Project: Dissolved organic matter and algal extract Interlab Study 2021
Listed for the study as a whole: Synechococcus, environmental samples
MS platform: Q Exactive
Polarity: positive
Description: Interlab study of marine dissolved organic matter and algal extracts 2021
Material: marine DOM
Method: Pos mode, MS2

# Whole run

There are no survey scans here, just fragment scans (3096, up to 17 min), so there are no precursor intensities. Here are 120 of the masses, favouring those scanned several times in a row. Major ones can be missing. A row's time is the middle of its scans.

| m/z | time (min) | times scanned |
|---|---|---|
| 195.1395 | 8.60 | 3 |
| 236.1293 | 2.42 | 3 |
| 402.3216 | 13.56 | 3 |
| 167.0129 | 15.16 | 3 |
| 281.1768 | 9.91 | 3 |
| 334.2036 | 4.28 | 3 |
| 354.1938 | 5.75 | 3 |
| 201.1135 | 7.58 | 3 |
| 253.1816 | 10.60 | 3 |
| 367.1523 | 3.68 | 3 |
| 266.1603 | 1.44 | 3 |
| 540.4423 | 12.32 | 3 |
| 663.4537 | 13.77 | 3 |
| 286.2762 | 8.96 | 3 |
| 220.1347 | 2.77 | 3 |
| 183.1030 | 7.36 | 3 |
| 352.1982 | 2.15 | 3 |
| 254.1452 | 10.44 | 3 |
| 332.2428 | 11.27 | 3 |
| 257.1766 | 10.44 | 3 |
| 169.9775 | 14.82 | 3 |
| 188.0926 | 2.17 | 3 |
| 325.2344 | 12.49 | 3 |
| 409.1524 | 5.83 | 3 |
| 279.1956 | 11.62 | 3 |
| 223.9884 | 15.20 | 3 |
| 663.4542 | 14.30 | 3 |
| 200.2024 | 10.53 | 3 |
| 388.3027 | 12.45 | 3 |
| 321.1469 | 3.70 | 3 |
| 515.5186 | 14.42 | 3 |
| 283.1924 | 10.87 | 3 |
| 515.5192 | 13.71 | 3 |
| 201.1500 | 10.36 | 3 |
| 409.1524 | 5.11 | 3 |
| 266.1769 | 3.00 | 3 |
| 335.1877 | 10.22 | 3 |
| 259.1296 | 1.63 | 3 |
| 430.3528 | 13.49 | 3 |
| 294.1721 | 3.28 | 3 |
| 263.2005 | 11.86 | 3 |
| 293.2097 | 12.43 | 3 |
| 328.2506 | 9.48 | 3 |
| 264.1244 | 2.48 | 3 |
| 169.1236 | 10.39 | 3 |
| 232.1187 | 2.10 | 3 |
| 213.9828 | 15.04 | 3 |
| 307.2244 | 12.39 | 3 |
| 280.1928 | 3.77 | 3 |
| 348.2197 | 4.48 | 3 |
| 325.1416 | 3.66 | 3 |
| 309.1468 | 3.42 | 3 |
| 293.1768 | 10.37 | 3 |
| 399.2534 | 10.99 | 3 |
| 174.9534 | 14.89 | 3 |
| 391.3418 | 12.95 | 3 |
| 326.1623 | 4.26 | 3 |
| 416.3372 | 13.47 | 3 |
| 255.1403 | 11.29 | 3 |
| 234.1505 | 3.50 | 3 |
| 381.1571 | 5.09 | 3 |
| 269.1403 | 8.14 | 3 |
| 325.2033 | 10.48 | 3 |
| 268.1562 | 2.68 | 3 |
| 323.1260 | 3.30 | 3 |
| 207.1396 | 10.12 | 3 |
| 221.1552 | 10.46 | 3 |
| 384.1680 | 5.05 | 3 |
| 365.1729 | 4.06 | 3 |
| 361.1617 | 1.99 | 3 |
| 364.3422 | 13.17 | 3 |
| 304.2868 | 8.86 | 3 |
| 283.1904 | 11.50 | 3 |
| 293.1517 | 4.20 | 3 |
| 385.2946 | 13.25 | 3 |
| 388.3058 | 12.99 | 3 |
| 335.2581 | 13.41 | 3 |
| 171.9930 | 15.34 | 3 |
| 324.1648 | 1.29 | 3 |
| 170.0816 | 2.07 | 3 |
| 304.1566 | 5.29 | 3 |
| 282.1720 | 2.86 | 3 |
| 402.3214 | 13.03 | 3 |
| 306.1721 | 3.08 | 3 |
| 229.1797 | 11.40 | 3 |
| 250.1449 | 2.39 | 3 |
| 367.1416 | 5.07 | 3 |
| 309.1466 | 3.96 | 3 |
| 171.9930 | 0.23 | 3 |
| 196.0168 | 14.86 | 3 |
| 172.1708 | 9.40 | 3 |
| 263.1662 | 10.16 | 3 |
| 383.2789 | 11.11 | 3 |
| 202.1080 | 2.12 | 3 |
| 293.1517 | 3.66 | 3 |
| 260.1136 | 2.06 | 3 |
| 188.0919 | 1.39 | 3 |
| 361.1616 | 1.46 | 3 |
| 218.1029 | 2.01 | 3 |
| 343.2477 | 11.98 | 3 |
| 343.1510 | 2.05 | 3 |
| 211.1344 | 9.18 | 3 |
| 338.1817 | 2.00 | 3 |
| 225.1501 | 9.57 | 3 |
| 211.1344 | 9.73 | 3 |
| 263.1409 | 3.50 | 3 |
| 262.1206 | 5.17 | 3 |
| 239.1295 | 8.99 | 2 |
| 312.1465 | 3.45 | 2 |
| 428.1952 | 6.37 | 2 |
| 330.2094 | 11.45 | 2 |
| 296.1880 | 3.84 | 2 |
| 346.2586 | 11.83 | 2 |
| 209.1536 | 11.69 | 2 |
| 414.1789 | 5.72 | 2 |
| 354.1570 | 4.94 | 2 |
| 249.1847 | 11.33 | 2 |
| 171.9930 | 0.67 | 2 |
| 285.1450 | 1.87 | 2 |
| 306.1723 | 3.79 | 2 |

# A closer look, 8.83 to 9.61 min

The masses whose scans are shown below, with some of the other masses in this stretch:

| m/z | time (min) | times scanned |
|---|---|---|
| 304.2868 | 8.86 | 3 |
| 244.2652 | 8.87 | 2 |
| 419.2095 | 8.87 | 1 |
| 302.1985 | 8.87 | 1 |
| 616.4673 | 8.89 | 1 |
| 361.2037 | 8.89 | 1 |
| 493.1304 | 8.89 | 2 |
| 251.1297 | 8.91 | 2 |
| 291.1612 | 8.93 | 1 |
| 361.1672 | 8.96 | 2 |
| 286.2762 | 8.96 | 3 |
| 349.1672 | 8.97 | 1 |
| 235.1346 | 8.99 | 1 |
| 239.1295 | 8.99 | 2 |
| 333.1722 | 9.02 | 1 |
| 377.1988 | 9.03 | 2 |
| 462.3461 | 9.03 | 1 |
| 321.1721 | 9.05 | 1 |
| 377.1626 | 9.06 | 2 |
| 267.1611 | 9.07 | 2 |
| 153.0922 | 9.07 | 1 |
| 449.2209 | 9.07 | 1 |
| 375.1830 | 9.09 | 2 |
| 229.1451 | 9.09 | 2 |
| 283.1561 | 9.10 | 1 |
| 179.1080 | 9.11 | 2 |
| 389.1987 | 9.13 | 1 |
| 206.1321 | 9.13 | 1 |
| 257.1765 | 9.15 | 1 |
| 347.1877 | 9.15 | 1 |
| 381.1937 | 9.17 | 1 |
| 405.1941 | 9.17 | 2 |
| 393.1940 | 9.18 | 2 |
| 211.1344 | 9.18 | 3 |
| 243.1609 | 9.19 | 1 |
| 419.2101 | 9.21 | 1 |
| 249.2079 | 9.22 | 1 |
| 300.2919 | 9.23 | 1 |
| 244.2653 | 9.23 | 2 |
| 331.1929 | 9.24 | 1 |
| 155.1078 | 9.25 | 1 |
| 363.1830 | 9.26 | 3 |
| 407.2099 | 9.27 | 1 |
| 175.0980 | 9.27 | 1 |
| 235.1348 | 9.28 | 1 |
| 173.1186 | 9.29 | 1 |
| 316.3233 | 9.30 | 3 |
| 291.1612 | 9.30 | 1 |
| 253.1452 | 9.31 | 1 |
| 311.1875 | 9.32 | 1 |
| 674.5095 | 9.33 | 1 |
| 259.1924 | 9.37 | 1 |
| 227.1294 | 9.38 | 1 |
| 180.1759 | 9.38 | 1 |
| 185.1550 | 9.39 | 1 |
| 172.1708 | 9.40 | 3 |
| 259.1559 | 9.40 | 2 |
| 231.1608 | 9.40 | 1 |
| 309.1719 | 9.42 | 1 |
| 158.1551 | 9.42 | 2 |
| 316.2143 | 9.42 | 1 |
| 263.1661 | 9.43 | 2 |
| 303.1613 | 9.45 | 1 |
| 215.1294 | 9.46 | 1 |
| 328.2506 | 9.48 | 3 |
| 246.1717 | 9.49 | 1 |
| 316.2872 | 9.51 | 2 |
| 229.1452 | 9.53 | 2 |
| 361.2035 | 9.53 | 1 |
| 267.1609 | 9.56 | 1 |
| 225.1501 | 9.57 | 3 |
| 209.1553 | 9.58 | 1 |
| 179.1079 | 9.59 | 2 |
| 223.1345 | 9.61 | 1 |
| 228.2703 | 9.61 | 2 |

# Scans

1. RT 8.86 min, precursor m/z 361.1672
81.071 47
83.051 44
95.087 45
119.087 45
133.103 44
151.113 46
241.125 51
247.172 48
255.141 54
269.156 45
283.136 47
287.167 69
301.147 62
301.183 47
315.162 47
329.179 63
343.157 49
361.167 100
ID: Ion formula C20H25O6+; adduct and structure open. (p = 1.00).
Peaks: 81.071: C6H9+; 83.051: C5H7O+; 95.087: C7H11+; 119.087: C9H11+; 151.113: C10H15O+; 241.125: C16H17O2+; 247.172: C16H23O2+; 255.141: C17H19O2+; 269.156: C18H21O2+ loss of C2H4O4; 283.136: C18H19O3+ loss of C2H6O3; 287.167: C18H23O3+ loss of C2H2O3; 301.147: C18H21O4+ loss of C2H4O2; 315.162: C19H23O4+ loss of CH2O2; 343.157: C20H23O5+ loss of H2O; 361.167: C20H25O6+ (precursor)

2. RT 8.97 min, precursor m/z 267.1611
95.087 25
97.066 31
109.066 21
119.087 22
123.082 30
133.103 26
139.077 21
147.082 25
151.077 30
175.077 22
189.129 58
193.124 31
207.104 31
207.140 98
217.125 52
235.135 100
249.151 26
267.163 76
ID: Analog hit: Methyl jasmonate | CCC=CCC1C(=O)CCC1CC(=O)OC | [M+H]+ | delta +42.0106 | +C2H2O. That gives C15H22O4 ([M+H]+). The link is tentative.
Peaks: 95.087: C7H11+; 97.066: C6H9O+; 109.066: C7H9O+; 119.087: C9H11+; 139.077: C8H11O2+; 147.082: C10H11O+; 151.077: C9H11O2+; 189.129: C13H17O+ loss of C2H6O3; 193.124: C12H17O2+ loss of C3H6O2; 207.104: C12H15O3+ loss of C3H8O; 207.140: C13H19O2+ loss of C2H4O2; 217.125: C14H17O2+; 235.135: C14H19O3+ loss of CH4O; 249.151: C15H21O3+ loss of H2O; 267.163: C15H23O4+ (precursor)

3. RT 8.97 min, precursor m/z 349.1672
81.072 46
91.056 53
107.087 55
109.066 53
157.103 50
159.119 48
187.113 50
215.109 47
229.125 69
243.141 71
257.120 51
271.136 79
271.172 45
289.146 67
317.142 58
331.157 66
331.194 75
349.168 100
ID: Ion formula C19H25O6+; adduct and structure open. (p = 1.00).
Peaks: 81.072: C6H9+; 91.056: C7H7+; 107.087: C8H11+; 109.066: C7H9O+; 157.103: C12H13+; 159.119: C12H15+; 187.113: C13H15O+; 215.109: C14H15O2+; 229.125: C15H17O2+; 243.141: C16H19O2+; 257.120: C16H17O3+ loss of C3H8O3; 271.136: C17H19O3+ loss of C2H6O3; 271.172: C18H23O2+ loss of CH2O4; 289.146: C17H21O4+ loss of C2H4O2; 317.142: C18H21O5+ loss of CH4O; 331.157: C19H23O5+ loss of H2O; 349.168: C19H25O6+ (precursor)

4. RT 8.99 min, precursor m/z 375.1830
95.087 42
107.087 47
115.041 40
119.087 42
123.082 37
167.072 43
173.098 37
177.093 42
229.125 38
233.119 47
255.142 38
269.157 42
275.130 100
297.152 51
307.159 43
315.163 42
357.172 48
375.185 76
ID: Ion formula C21H27O6+; adduct and structure open. (p = 1.00).
Peaks: 95.087: C7H11+; 107.087: C8H11+; 115.041: C5H7O3+; 119.087: C9H11+; 167.072: C9H11O3+; 173.098: C12H13O+; 177.093: C11H13O2+; 229.125: C15H17O2+; 255.142: C17H19O2+; 269.157: C18H21O2+; 275.130: C16H19O4+; 297.152: C19H21O3+ loss of C2H6O3; 307.159: C17H23O5+ loss of C4H4O; 315.163: C19H23O4+ loss of C2H4O2; 357.172: C21H25O5+ loss of H2O; 375.185: C21H27O6+ (precursor)

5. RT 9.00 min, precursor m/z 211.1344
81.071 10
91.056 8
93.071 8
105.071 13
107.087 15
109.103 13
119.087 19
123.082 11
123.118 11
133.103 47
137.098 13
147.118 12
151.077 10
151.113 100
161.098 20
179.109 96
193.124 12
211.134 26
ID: Ion formula C12H19O3+; adduct and structure open. (p = 1.00).
Peaks: 81.071: C6H9+; 91.056: C7H7+; 93.071: C7H9+; 105.071: C8H9+; 107.087: C8H11+; 109.103: C8H13+; 119.087: C9H11+ loss of C3H8O3; 123.118: C9H15+ loss of C3H4O3; 137.098: C9H13O+ loss of C3H6O2; 147.118: C11H15+ loss of CH2O2 + H2O; 151.077: C9H11O2+ loss of C3H8O; 151.113: C10H15O+ loss of C2H4O2; 161.098: C11H13O+; 179.109: C11H15O2+ loss of CH4O; 193.124: C12H17O2+ loss of H2O; 211.134: C12H19O3+ (precursor)

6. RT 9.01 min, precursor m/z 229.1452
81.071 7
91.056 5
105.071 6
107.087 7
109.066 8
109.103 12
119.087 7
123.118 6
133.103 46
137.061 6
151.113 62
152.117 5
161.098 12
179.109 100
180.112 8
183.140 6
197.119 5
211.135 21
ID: Ion C12H21O4+, likely [M+H]+ of C12H20O4; structure open. (p = 0.99).
Peaks: 81.071: C6H9+; 91.056: C7H7+; 105.071: C8H9+; 107.087: C8H11+; 109.066: C7H9O+; 109.103: C8H13+; 119.087: C9H11+; 123.118: C9H15+; 151.113: C10H15O+ loss of C2H6O3; 161.098: C11H13O+; 179.109: C11H15O2+; 183.140: C11H19O2+ loss of CH2O2; 197.119: C11H17O3+ loss of CH4O; 211.135: C12H19O3+ loss of H2O

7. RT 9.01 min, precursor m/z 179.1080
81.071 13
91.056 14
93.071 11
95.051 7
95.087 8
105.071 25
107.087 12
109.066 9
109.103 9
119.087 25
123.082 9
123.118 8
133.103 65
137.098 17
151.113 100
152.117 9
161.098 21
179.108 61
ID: Ion formula C11H15O2+; adduct and structure open. (p = 1.00).
Peaks: 81.071: C6H9+ loss of C5H6O2; 91.056: C7H7+ loss of C4H8O2; 93.071: C7H9+ loss of C4H6O2; 95.051: C6H7O+ loss of C5H8O; 95.087: C7H11+ loss of C4H4O2; 105.071: C8H9+ loss of C3H6O2; 107.087: C8H11+ loss of C3H4O2; 109.066: C7H9O+ loss of C4H6O; 109.103: C8H13+ loss of C3H2O2; 119.087: C9H11+ loss of C2H4O2; 123.118: C9H15+ loss of C2O2; 137.098: C9H13O+ loss of C2H2O; 151.113: C10H15O+ loss of CO; 161.098: C11H13O+ loss of H2O; 179.108: C11H15O2+ (precursor)

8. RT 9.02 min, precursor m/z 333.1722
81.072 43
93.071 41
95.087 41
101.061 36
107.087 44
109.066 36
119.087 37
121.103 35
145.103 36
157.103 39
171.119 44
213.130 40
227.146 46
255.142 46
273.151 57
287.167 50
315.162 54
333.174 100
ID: Ion formula C19H25O5+; adduct and structure open. (p = 1.00).
Peaks: 81.072: C6H9+; 93.071: C7H9+; 95.087: C7H11+; 101.061: C5H9O2+; 107.087: C8H11+; 109.066: C7H9O+; 119.087: C9H11+; 157.103: C12H13+; 171.119: C13H15+; 213.130: C15H17O+; 227.146: C16H19O+; 255.142: C17H19O2+ loss of C2H6O3; 273.151: C17H21O3+ loss of C2H4O2; 287.167: C18H23O3+ loss of CH2O2; 315.162: C19H23O4+ loss of H2O; 333.174: C19H25O5+ (precursor)

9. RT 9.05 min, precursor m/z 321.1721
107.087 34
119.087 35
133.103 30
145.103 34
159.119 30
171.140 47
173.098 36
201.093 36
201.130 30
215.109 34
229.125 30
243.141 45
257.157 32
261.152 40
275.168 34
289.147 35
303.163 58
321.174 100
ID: Ion formula C18H25O5+; adduct and structure open. (p = 1.00).
Peaks: 107.087: C8H11+; 119.087: C9H11+; 159.119: C12H15+; 171.140: C10H19O2+; 173.098: C12H13O+; 201.093: C13H13O2+; 201.130: C14H17O+; 215.109: C14H15O2+; 229.125: C15H17O2+ loss of C3H8O3; 243.141: C16H19O2+ loss of C2H6O3; 257.157: C17H21O2+ loss of CH2O2 + H2O; 261.152: C16H21O3+ loss of C2H4O2; 275.168: C17H23O3+ loss of CH2O2; 289.147: C17H21O4+ loss of CH4O; 303.163: C18H23O4+ loss of H2O; 321.174: C18H25O5+ (precursor)

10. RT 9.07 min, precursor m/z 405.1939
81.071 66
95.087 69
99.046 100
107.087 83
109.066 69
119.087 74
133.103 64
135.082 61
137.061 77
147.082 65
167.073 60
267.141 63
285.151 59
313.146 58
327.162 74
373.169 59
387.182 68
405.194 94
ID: Ion formula C22H29O7+; adduct and structure open. (p = 1.00).
Peaks: 81.071: C6H9+; 95.087: C7H11+; 99.046: C5H7O2+; 107.087: C8H11+; 109.066: C7H9O+; 119.087: C9H11+; 137.061: C8H9O2+; 147.082: C10H11O+; 167.073: C9H11O3+; 267.141: C18H19O2+; 285.151: C18H21O3+; 313.146: C19H21O4+ loss of C3H8O3; 327.162: C20H23O4+ loss of C2H6O3; 373.169: C21H25O6+ loss of CH4O; 405.194: C22H29O7+ (precursor)

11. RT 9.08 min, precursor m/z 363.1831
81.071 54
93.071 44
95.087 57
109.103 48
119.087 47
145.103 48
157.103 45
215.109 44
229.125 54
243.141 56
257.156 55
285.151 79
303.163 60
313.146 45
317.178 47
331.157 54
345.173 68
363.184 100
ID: Ion C20H27O6+, likely [M+H]+ of C20H26O6; structure open. (p = 0.83).
Chance of each structure for C20H26O6 [M+H]+: Scabrolide C, C=C(C)C1CC(=O)CC2OC(C)(CC2=O)CC2C=C(C(=O)O2)C(OC)C1 (8%); COC1CC2(C)C(=O)OC3C(O)c4c(cc(=O)oc4C(C)C)C(C)(C1)C32 (6%); COC(=O)C1C2C3(CC4OC4C2(C)C(=O)O3)C2CCC3(O)CC12CC3C (5%); gibberellin A34 methyl ester, C=C1CC23CC1CCC2C12CC(O)C(O)C(C)(C(=O)O1)C2C3C(=O)OC (3%); not listed (78%)
Peaks: 81.071: C6H9+; 93.071: C7H9+; 95.087: C7H11+; 109.103: C8H13+; 119.087: C9H11+; 157.103: C12H13+; 215.109: C14H15O2+; 229.125: C15H17O2+; 243.141: C16H19O2+; 257.156: C17H21O2+; 285.151: C18H21O3+ loss of C2H6O3; 303.163: C18H23O4+ loss of C2H4O2; 313.146: C19H21O4+; 317.178: C19H25O4+ loss of CH2O2; 331.157: C19H23O5+ loss of CH4O; 345.173: C20H25O5+ loss of H2O; 363.184: C20H27O6+ (precursor)

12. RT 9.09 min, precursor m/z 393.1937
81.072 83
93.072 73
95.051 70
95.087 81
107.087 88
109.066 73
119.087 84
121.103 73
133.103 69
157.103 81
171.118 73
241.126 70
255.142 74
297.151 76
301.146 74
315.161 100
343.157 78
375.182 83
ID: Ion C21H29O7+, likely [M+H]+ of C21H28O7; structure open. (p = 0.80).
Peaks: 81.072: C6H9+; 93.072: C7H9+; 95.051: C6H7O+; 95.087: C7H11+; 107.087: C8H11+; 109.066: C7H9O+; 119.087: C9H11+; 157.103: C12H13+; 171.118: C13H15+; 241.126: C16H17O2+; 255.142: C17H19O2+; 297.151: C19H21O3+; 301.146: C18H21O4+ loss of C3H8O3; 315.161: C19H23O4+ loss of C2H6O3; 343.157: C20H23O5+

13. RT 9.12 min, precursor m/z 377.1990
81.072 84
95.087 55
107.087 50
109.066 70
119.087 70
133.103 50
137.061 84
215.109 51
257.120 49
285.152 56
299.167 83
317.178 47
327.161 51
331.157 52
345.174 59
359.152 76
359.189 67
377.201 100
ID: Ion formula C21H29O6+; adduct and structure open. (p = 1.00).
Peaks: 81.072: C6H9+; 95.087: C7H11+; 107.087: C8H11+; 109.066: C7H9O+; 119.087: C9H11+; 137.061: C8H9O2+; 215.109: C14H15O2+; 257.120: C16H17O3+; 285.152: C18H21O3+ loss of C3H8O3; 299.167: C19H23O3+ loss of C2H6O3; 317.178: C19H25O4+ loss of C2H4O2; 327.161: C20H23O4+; 331.157: C19H23O5+ loss of C2H6O; 345.174: C20H25O5+ loss of CH4O; 359.189: C21H27O5+ loss of H2O; 377.201: C21H29O6+ (precursor)

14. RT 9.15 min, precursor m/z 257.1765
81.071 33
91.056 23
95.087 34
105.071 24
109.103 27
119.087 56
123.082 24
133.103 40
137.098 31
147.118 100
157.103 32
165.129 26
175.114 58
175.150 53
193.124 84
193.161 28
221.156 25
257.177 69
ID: Ion C14H25O4+, likely [M+H]+ of C14H24O4; structure open. (p = 0.80).
Peaks: 81.071: C6H9+; 91.056: C7H7+; 95.087: C7H11+; 105.071: C8H9+; 109.103: C8H13+; 119.087: C9H11+; 137.098: C9H13O+; 147.118: C11H15+; 157.103: C12H13+; 165.129: C11H17O+ loss of C3H8O3; 175.114: C12H15O+; 175.150: C13H19+; 193.124: C12H17O2+; 193.161: C13H21O+ loss of CH2O2 + H2O; 221.156: C14H21O2+ loss of 2 H2O; 257.177: C14H25O4+ (precursor)

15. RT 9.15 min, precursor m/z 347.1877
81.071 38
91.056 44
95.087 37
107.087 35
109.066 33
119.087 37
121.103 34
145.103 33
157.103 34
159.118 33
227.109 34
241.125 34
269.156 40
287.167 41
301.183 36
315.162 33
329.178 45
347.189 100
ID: Ion formula C20H27O5+; adduct and structure open. (p = 1.00).
Peaks: 81.071: C6H9+; 91.056: C7H7+; 95.087: C7H11+; 107.087: C8H11+; 109.066: C7H9O+; 119.087: C9H11+; 157.103: C12H13+; 159.118: C12H15+; 227.109: C15H15O2+; 241.125: C16H17O2+; 269.156: C18H21O2+ loss of C2H6O3; 287.167: C18H23O3+ loss of C2H4O2; 301.183: C19H25O3+ loss of CH2O2; 315.162: C19H23O4+ loss of CH4O; 329.178: C20H25O4+ loss of H2O; 347.189: C20H27O5+ (precursor)

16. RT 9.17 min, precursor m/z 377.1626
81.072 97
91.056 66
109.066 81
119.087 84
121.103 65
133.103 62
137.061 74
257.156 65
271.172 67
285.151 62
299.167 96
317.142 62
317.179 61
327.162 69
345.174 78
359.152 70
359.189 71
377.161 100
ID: Ion formula C20H25O7+; adduct and structure open. (p = 1.00).
Peaks: 81.072: C6H9+; 91.056: C7H7+; 109.066: C7H9O+; 119.087: C9H11+; 137.061: C8H9O2+; 257.156: C17H21O2+; 271.172: C18H23O2+; 285.151: C18H21O3+ loss of C2H4O4; 299.167: C19H23O3+ loss of CH2O4; 317.142: C18H21O5+ loss of C2H4O2; 359.152: C20H23O6+ loss of H2O; 377.161: C20H25O7+ (precursor)

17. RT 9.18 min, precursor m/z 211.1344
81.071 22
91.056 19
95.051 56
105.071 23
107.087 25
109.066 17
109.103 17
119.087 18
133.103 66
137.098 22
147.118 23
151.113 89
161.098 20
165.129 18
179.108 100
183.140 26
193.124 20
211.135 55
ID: Ion formula C12H19O3+; adduct and structure open. (p = 1.00).
Peaks: 81.071: C6H9+; 91.056: C7H7+; 95.051: C6H7O+; 105.071: C8H9+; 107.087: C8H11+; 109.066: C7H9O+; 109.103: C8H13+; 119.087: C9H11+ loss of C3H8O3; 137.098: C9H13O+ loss of C3H6O2; 147.118: C11H15+ loss of CH2O2 + H2O; 151.113: C10H15O+ loss of C2H4O2; 161.098: C11H13O+; 165.129: C11H17O+ loss of CH2O2; 179.108: C11H15O2+ loss of CH4O; 183.140: C11H19O2+ loss of CO; 193.124: C12H17O2+ loss of H2O; 211.135: C12H19O3+ (precursor)

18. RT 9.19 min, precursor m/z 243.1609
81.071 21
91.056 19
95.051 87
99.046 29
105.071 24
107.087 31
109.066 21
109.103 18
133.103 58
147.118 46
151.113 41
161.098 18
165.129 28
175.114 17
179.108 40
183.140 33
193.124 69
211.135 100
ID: Ion C13H23O4+, likely [M+H]+ of C13H22O4; structure open. (p = 0.96).
Chance of each structure for C13H22O4 [M+H]+: methyl 8,11-dioxododecanoate, COC(=O)CCCCCCC(=O)CCC(C)=O (11%); not listed (89%)
Peaks: 81.071: C6H9+; 91.056: C7H7+; 95.051: C6H7O+; 99.046: C5H7O2+; 105.071: C8H9+; 107.087: C8H11+; 109.066: C7H9O+; 109.103: C8H13+; 147.118: C11H15+; 151.113: C10H15O+ loss of C3H8O3; 161.098: C11H13O+; 165.129: C11H17O+ loss of C2H6O3; 175.114: C12H15O+; 179.108: C11H15O2+; 183.140: C11H19O2+ loss of C2H4O2; 193.124: C12H17O2+; 211.135: C12H19O3+ loss of CH4O

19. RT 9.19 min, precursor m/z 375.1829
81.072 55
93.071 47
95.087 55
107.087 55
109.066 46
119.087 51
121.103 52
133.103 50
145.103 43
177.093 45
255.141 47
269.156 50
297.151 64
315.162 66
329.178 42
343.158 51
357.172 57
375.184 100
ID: Ion formula C21H27O6+; adduct and structure open. (p = 1.00).
Peaks: 81.072: C6H9+; 93.071: C7H9+; 95.087: C7H11+; 107.087: C8H11+; 109.066: C7H9O+; 119.087: C9H11+; 177.093: C11H13O2+; 255.141: C17H19O2+; 269.156: C18H21O2+; 297.151: C19H21O3+ loss of C2H6O3; 315.162: C19H23O4+ loss of C2H4O2; 329.178: C20H25O4+ loss of CH2O2; 343.158: C20H23O5+ loss of CH4O; 357.172: C21H25O5+ loss of H2O; 375.184: C21H27O6+ (precursor)

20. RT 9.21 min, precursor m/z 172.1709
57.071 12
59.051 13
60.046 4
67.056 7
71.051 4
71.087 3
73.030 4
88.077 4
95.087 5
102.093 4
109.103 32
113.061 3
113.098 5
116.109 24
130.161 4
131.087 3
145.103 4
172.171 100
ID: Ion C10H22NO+, likely [M+H]+ of C10H21NO; structure open. (p = 0.99).
Peaks: 57.071: C4H9+; 59.051: C3H7O+; 60.046: C2H6NO+; 67.056: C5H7+; 71.051: C4H7O+; 71.087: C5H11+; 88.077: C4H10NO+ loss of C6H12; 95.087: C7H11+; 102.093: C5H12NO+ loss of C5H10; 109.103: C8H13+; 113.098: C7H13O+ loss of C3H9N; 116.109: C6H14NO+ loss of C4H8; 130.161: C8H20N+ loss of C2H2O; 172.171: C10H22NO+ (precursor)

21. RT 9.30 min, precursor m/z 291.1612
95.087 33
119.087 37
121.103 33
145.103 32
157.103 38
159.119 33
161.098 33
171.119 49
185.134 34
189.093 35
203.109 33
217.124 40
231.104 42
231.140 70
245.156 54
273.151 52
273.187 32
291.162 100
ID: Ion formula C17H23O4+; adduct and structure open. (p = 1.00).
Peaks: 95.087: C7H11+; 119.087: C9H11+; 157.103: C12H13+; 159.119: C12H15+; 161.098: C11H13O+; 171.119: C13H15+; 185.134: C14H17+; 189.093: C12H13O2+; 203.109: C13H15O2+ loss of C4H8O2; 217.124: C14H17O2+ loss of C3H6O2; 231.104: C14H15O3+ loss of C3H8O; 231.140: C15H19O2+ loss of C2H4O2; 245.156: C16H21O2+ loss of CH2O2; 273.151: C17H21O3+ loss of H2O; 291.162: C17H23O4+ (precursor)

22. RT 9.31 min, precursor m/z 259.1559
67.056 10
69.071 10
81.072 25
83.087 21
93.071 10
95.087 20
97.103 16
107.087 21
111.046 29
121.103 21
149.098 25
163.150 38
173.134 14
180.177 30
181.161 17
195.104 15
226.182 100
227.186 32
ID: Ion formula probably C13H23O5+. (p = 0.52).
Peaks: 67.056: C5H7+; 69.071: C5H9+; 81.072: C6H9+; 83.087: C6H11+; 93.071: C7H9+; 95.087: C7H11+; 97.103: C7H13+; 107.087: C8H11+; 111.046: C6H7O2+; 149.098: C10H13O+; 163.150: C12H19+ loss of CH4O5; 181.161: C12H21O+ loss of CH2O4; 195.104: C11H15O3+

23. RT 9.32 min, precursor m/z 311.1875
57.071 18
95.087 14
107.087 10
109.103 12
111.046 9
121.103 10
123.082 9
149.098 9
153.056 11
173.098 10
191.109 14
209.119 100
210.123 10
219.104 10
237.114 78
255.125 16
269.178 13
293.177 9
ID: Ion formula probably C17H27O5+. (p = 0.88).
Peaks: 57.071: C4H9+; 95.087: C7H11+; 107.087: C8H11+; 109.103: C8H13+; 111.046: C6H7O2+; 149.098: C10H13O+; 153.056: C8H9O3+; 191.109: C12H15O2+; 209.119: C12H17O3+; 237.114: C13H17O4+ loss of C4H10O; 255.125: C13H19O5+ loss of C4H8; 269.178: C15H25O4+ loss of C2H2O; 293.177: C17H25O4+ loss of H2O

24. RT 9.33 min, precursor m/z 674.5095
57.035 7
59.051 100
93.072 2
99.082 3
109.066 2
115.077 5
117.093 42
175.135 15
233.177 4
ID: C33H68O12, seen as [M+NH4]+; assigned to PPG (11), CC(O)COC(C)COC(C)COC(C)COC(C)COC(C)COC(C)COC(C)COC(C)COC(C)COC(C)CO. (p = 0.92). Likely class: Organooxygen compounds.
Chance of each structure for C33H68O12 [M+NH4]+: PPG (11), CC(O)COC(C)COC(C)COC(C)COC(C)COC(C)COC(C)COC(C)COC(C)COC(C)COC(C)CO (92%); not listed (8%)
Peaks: 57.035: C3H5O+; 59.051: C3H7O+; 115.077: C6H11O2+; 117.093: C6H13O2+; 175.135: C9H19O3+; 233.177: C12H25O4+

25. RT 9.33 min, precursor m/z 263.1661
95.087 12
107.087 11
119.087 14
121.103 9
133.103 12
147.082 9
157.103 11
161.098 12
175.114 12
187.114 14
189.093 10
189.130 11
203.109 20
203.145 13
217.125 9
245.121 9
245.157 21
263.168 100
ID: Ion formula C16H23O3+; adduct and structure open. (p = 1.00).
Peaks: 95.087: C7H11+; 107.087: C8H11+; 119.087: C9H11+; 147.082: C10H11O+; 157.103: C12H13+; 161.098: C11H13O+; 175.114: C12H15O+ loss of C4H8O2; 187.114: C13H15O+ loss of C3H8O2; 189.093: C12H13O2+ loss of C4H10O; 189.130: C13H17O+ loss of C3H6O2; 203.109: C13H15O2+ loss of C3H8O; 203.145: C14H19O+ loss of C2H4O2; 217.125: C14H17O2+ loss of C2H6O; 245.157: C16H21O2+ loss of H2O; 263.168: C16H23O3+ (precursor)

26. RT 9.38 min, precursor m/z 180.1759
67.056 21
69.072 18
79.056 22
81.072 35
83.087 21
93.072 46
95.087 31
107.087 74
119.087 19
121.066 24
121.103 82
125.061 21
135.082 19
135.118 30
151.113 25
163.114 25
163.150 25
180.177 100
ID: Ion formula C12H22N+; adduct and structure open. (p = 1.00).
Peaks: 67.056: C5H7+; 69.072: C5H9+; 79.056: C6H7+; 81.072: C6H9+ loss of C6H13N; 83.087: C6H11+ loss of C6H11N; 93.072: C7H9+ loss of C5H13N; 95.087: C7H11+ loss of C5H11N; 107.087: C8H11+ loss of C4H11N; 135.118: C10H15+ loss of C2H7N; 163.150: C12H19+ loss of NH3; 180.177: C12H22N+ (precursor)

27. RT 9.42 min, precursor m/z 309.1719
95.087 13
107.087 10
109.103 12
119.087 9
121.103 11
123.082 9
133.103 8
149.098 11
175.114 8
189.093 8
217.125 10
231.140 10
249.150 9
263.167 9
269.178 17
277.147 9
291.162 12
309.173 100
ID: Ion formula C17H25O5+; adduct and structure open. (p = 1.00).
Peaks: 95.087: C7H11+; 107.087: C8H11+; 109.103: C8H13+; 119.087: C9H11+; 149.098: C10H13O+; 175.114: C12H15O+; 189.093: C12H13O2+; 217.125: C14H17O2+ loss of C3H8O3; 231.140: C15H19O2+ loss of C2H6O3; 249.150: C15H21O3+ loss of C2H4O2; 263.167: C16H23O3+ loss of CH2O2; 277.147: C16H21O4+ loss of CH4O; 291.162: C17H23O4+ loss of H2O; 309.173: C17H25O5+ (precursor)

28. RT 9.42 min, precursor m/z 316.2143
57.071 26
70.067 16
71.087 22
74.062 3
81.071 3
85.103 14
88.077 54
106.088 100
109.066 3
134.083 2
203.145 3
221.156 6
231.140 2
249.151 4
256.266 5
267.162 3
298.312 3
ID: Ion formula C16H30NO5+; adduct and structure open. (p = 0.99).
Peaks: 57.071: C4H9+; 71.087: C5H11+; 85.103: C6H13+; 221.156: C14H21O2+; 249.151: C15H21O3+

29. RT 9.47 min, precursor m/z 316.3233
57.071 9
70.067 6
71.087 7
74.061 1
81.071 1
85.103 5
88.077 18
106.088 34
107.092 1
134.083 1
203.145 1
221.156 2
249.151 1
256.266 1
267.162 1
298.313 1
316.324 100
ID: Ion formula C19H42NO2+; adduct and structure open. (p = 1.00).
Peaks: 57.071: C4H9+; 71.087: C5H11+; 85.103: C6H13+; 316.324: C19H42NO2+ (precursor)

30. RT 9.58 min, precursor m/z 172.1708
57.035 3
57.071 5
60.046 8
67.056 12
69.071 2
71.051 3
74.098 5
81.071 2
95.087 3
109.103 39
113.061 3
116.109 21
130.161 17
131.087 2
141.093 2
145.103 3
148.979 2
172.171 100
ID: Tentatively N,N-Dibutylacetamide, CCCCN(CCCC)C(C)=O (C10H21NO, [M+H]+). This scan alone may not settle the call. (p = 0.66).
Chance of each structure for C10H21NO [M+H]+: N,N-Dibutylacetamide, CCCCN(CCCC)C(C)=O (66%); not listed (34%)
Peaks: 57.035: C3H5O+; 57.071: C4H9+; 60.046: C2H6NO+; 67.056: C5H7+; 69.071: C5H9+; 71.051: C4H7O+; 74.098: C4H12N+ loss of C6H10O; 81.071: C6H9+; 95.087: C7H11+; 109.103: C8H13+; 116.109: C6H14NO+ loss of C4H8; 130.161: C8H20N+ loss of C2H2O; 172.171: C10H22NO+ (precursor)

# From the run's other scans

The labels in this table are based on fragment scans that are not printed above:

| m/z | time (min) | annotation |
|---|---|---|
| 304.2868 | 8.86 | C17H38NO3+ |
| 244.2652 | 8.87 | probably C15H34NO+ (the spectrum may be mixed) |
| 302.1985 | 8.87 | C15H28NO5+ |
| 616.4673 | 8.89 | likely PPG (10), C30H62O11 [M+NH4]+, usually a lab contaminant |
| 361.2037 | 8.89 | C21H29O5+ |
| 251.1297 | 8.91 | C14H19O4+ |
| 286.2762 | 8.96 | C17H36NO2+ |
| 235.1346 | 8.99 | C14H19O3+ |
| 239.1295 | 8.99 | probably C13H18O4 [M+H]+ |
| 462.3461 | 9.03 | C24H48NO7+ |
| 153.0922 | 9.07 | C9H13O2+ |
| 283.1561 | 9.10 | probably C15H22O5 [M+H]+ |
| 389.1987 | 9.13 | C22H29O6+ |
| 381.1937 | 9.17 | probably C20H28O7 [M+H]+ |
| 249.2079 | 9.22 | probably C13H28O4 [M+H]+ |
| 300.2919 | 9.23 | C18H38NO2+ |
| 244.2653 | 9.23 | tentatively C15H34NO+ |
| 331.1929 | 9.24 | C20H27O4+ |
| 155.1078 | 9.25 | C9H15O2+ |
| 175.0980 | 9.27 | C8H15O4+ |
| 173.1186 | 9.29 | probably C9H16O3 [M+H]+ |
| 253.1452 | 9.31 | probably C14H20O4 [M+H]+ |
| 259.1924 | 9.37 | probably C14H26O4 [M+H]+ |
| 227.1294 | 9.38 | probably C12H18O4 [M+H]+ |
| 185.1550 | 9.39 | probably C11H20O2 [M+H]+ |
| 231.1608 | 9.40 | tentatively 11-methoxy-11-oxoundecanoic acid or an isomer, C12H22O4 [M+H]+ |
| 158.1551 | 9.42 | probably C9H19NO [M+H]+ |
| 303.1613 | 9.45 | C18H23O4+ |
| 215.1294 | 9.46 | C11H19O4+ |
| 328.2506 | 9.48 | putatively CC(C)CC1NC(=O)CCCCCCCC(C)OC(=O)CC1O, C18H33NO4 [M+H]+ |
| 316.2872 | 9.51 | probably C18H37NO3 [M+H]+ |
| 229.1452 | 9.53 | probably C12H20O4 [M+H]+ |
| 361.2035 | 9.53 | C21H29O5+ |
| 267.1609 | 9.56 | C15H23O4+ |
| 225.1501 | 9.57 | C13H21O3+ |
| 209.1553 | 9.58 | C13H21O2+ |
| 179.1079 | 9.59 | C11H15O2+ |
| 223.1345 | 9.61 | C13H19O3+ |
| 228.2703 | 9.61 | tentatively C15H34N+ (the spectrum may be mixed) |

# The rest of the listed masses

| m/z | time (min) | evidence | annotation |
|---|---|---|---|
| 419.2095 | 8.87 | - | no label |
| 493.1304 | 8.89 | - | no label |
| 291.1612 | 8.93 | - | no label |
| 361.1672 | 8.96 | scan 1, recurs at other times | C20H25O6+ (perhaps background, or a peak's tail) |
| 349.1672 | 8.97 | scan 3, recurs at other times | C19H25O6+ (perhaps background, or a peak's tail) |
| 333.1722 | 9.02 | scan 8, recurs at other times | C19H25O5+ (perhaps background, or a peak's tail) |
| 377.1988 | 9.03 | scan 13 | C21H29O6+ |
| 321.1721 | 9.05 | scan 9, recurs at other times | C18H25O5+ (perhaps background, or a peak's tail) |
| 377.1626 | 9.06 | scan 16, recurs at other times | C20H25O7+ (perhaps background, or a peak's tail) |
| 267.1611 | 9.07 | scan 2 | probably C15H22O4 [M+H]+ |
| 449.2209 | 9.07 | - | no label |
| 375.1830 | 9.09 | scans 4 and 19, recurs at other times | C21H27O6+ (perhaps background, or a peak's tail) |
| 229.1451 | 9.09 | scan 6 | probably C12H20O4 [M+H]+ |
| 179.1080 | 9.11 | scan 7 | C11H15O2+ |
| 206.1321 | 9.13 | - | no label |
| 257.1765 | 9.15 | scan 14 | probably C14H24O4 [M+H]+ |
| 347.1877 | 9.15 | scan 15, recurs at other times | C20H27O5+ (perhaps background, or a peak's tail) |
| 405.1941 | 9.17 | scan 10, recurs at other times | C22H29O7+ (perhaps background, or a peak's tail) |
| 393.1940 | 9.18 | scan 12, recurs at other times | probably C21H28O7 [M+H]+ (perhaps background, or a peak's tail) |
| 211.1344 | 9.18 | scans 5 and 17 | C12H19O3+ |
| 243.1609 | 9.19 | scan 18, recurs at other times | probably C13H22O4 [M+H]+ (perhaps background, or a peak's tail) |
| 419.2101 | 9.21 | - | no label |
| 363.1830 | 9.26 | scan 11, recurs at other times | probably C20H26O6 [M+H]+ (perhaps background, or a peak's tail) |
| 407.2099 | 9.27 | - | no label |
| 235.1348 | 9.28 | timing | probably [M+H-H2O]+ of the molecule that gives 253.1452 (C14H20O4) |
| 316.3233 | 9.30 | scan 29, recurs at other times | C19H42NO2+ (perhaps background, or a peak's tail) |
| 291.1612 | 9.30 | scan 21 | C17H23O4+ |
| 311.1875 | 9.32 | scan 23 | tentatively C17H27O5+ |
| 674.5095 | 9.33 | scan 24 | PPG (11), C33H68O12 [M+NH4]+, usually a lab contaminant |
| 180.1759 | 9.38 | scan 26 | C12H22N+ |
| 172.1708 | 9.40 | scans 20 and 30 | tentatively N,N-Dibutylacetamide, C10H21NO [M+H]+, usually a lab contaminant |
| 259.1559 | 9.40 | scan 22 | tentatively C13H23O5+ |
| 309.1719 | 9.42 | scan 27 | C17H25O5+ |
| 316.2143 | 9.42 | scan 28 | C16H30NO5+ |
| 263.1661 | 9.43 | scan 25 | C16H23O3+ |
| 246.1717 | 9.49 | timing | probably [M+NH4]+ of the molecule that gives 229.1452 (C12H20O4) |

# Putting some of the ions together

- At 9.31 min, 2 masses probably come from one molecule, C14H20O4: 253.1452 [M+H]+ and 235.1348 [M+H-H2O]+.
- At 9.53 min, 2 masses probably come from one molecule, C12H20O4: 229.1452 [M+H]+ and 246.1717 [M+NH4]+.